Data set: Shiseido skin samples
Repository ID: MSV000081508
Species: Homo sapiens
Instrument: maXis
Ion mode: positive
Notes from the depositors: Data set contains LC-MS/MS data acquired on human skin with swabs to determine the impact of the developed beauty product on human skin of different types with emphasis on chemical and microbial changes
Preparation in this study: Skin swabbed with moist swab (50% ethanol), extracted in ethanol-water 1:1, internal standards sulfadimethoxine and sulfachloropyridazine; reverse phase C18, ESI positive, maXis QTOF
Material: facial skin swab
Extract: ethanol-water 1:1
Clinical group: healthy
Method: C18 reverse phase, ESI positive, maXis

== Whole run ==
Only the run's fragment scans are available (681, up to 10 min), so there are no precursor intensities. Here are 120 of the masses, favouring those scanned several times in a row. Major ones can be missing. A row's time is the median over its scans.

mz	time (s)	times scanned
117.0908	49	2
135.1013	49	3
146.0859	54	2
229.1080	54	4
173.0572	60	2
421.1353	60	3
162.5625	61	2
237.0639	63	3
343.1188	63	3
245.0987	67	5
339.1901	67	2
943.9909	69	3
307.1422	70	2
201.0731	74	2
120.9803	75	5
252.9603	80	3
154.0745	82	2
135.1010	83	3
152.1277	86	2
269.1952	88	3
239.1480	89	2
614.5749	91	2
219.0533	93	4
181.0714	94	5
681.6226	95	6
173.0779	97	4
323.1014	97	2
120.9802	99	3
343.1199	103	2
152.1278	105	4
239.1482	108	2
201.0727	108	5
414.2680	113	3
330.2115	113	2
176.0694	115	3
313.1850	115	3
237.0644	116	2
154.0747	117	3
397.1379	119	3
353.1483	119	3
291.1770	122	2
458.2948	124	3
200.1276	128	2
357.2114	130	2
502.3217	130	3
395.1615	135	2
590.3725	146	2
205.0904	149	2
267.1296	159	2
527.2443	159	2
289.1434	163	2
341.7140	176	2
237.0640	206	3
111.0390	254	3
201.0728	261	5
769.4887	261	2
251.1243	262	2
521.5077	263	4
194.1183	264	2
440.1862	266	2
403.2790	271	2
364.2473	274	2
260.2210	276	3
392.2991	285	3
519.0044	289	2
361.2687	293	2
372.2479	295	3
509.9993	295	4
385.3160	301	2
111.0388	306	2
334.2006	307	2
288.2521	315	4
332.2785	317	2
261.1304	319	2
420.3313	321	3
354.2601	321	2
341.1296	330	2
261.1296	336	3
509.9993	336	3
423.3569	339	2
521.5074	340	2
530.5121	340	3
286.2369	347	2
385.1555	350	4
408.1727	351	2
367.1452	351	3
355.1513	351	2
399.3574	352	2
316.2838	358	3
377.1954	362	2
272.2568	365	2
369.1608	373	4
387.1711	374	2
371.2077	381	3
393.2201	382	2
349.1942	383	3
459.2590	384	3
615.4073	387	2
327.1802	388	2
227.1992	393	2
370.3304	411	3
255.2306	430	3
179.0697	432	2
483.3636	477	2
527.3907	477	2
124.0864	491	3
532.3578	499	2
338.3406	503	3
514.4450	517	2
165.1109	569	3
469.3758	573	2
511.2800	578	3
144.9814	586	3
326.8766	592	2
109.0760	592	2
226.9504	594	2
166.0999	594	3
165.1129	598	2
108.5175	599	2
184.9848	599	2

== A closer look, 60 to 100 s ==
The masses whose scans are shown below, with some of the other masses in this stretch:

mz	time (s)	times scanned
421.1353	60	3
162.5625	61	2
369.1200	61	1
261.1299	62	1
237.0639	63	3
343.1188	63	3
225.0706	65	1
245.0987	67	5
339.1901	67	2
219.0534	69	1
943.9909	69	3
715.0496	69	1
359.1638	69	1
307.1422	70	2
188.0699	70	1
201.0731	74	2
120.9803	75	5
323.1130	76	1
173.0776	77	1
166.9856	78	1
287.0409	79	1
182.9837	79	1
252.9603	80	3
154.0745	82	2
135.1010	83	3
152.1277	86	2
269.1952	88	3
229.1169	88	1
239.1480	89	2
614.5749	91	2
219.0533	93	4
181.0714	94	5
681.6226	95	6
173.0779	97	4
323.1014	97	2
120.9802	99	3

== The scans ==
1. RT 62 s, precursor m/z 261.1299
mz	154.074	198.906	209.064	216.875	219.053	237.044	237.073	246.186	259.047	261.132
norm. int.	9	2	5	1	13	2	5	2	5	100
Tentative composition C10H22NaO6+. Another ion of the same compound would help confirm this.

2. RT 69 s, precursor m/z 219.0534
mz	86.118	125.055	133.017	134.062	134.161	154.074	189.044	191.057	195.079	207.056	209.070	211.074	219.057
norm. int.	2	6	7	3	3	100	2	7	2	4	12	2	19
Probably not a sample metabolite as such: calcium adduct ion, CaC7H15O5+. This scan alone may not settle the call.

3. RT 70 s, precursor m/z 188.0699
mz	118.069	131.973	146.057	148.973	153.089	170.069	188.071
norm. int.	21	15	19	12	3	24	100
Composition C11H10NO2+; not identified further. This scan alone may not settle the call.

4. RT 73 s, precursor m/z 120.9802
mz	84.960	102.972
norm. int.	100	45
Probably not a sample metabolite as such: calcium adduct ion, CaCH5O4+. This scan alone may not settle the call.

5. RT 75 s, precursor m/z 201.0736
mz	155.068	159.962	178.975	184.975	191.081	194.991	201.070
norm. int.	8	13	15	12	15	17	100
Likely inorganic or metal-containing ion. This scan alone may not settle the call.

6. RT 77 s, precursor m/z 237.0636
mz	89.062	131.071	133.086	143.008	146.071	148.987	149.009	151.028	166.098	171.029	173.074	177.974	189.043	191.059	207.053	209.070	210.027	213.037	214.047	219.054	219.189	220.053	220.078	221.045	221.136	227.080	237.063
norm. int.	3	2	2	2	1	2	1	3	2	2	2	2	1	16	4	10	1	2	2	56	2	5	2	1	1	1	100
Likely metal adduct ion.

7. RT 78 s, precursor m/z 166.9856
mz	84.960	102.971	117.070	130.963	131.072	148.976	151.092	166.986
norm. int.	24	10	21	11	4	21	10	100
Likely inorganic or metal-containing ion. This scan alone may not settle the call.

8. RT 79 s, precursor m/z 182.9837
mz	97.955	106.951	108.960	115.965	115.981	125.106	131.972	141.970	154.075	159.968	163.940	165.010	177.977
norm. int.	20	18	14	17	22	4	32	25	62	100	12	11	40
Likely inorganic or metal-containing ion. This scan alone may not settle the call.

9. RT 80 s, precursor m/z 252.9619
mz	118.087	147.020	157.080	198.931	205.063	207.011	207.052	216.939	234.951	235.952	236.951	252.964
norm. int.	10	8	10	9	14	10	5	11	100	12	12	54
Likely inorganic or metal-containing ion.

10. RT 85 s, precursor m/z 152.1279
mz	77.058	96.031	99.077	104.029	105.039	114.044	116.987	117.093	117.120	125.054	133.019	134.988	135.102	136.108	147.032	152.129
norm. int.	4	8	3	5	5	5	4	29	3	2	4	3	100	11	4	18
Ion C6H18NO3+, likely [M+NH4]+ of C6H14O3; structure open. Class: Organooxygen compounds.
Peak formulas, by exact mass:
- 77.058: C3H9O2+ (loss of C3H9NO)
- 117.093: C6H13O2+ (loss of H2O + NH3)
- 135.102: C6H15O3+ (loss of NH3)
- 152.129: precursor
Candidates for C6H14O3 [M+NH4]+, with the chance of each:
- 1,1'-oxydi-2-propanol, CC(O)COCC(C)O, p=0.17
- poly(propylene glycol) macromolecule, CC(O)COC(C)CO, p=0.12
- 3-(3-hydroxypropoxy)propan-1-ol, OCCCOCCCO, p=0.07
- not listed, p=0.64

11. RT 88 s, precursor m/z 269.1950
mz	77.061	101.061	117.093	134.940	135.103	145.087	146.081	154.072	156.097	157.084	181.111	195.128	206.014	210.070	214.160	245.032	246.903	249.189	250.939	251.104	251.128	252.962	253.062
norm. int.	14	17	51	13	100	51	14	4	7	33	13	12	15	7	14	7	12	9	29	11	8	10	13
Elutes with scan 10, and the two masses fit one molecule, C6H14O3, as [M+NH4]+ there and [2M+H]+ here. The ion is then C12H29O6+.
Peak formulas, by exact mass:
- 77.061: C3H9O2+
- 101.061: C5H9O2+
- 117.093: C6H13O2+
- 135.103: C6H15O3+
- 145.087: C7H13O3+

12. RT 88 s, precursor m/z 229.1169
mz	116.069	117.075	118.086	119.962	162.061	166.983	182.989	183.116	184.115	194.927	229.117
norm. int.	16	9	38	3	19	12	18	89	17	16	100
Tentative composition C10H17N2O4+.

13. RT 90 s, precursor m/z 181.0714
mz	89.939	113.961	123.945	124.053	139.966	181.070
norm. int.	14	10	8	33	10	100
Tentative composition C7H9N4O2+.

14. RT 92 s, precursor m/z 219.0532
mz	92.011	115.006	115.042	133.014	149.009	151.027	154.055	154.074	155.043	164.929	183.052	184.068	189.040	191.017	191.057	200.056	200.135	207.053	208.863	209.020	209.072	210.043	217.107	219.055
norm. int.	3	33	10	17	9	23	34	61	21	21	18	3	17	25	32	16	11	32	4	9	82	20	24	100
Probably not a sample metabolite as such: calcium adduct ion, CaC7H15O5+. This scan alone may not settle the call.

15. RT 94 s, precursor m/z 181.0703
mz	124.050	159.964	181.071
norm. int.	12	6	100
[M+H]+ of C7H8N4O2, probably Theophylline, Cn1c(=O)c2[nH]cnc2n(C)c1=O. This scan alone may not settle the call.
Peak formulas, by exact mass:
- 124.050: C5H6N3O+ (loss of C2H3NO)
- 181.071: precursor
Candidates for C7H8N4O2 [M+H]+, with the chance of each:
- Theophylline, Cn1c(=O)c2[nH]cnc2n(C)c1=O, p=0.70
- Paraxanthine, Cn1c(O)nc2ncn(C)c2c1=O, p=0.09
- not listed, p=0.21

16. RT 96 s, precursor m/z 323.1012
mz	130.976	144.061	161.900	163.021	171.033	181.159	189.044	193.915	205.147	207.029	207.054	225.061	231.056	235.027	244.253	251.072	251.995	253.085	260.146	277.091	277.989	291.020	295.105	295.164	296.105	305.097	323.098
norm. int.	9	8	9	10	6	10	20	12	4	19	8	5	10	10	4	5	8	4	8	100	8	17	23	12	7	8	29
Tentative composition C18H15N2O4+. This scan alone may not settle the call. Much of the strong signal is not assigned to this ion.

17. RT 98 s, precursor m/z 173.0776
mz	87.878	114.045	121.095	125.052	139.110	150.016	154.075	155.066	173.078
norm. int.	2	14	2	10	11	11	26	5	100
Tentative composition C6H14NaO4+. Another ion of the same compound would help confirm this.

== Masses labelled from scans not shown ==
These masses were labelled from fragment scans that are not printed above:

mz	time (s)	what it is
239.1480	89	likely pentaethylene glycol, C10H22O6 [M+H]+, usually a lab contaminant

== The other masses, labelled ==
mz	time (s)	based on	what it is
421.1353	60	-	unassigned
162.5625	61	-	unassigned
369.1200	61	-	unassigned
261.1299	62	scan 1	tentatively C10H22NaO6+
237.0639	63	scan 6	probably a metal adduct ion
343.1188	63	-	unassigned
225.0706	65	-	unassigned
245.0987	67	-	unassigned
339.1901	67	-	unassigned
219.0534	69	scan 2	probably a calcium adduct ion
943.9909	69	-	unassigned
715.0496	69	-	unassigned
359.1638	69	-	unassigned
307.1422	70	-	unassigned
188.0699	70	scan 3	probably C11H10NO2+
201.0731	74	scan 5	probably an inorganic or metal-containing ion
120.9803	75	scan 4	probably a calcium adduct ion
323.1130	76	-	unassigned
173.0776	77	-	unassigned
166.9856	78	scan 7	probably an inorganic or metal-containing ion
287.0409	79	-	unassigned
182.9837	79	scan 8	probably an inorganic or metal-containing ion
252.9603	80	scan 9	probably an inorganic or metal-containing ion
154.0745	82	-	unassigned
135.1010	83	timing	probably [M+H]+ of the molecule that gives 152.1277 (C6H14O3)
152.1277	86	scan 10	probably C6H14O3 [M+NH4]+
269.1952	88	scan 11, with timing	probably [2M+H]+ of the molecule that gives 152.1277 (C6H14O3)
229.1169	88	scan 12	tentatively C10H17N2O4+
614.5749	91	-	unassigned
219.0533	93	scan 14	probably a calcium adduct ion
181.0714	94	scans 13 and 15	likely Theophylline, C7H8N4O2 [M+H]+
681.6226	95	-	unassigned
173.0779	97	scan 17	tentatively C6H14NaO4+
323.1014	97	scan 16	tentatively C18H15N2O4+ (the spectrum may be mixed)
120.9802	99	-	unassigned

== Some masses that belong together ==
- At 86 s, 3 masses probably come from one molecule, C6H14O3: 152.1277 [M+NH4]+, 135.1010 [M+H]+ and 269.1952 [2M+H]+.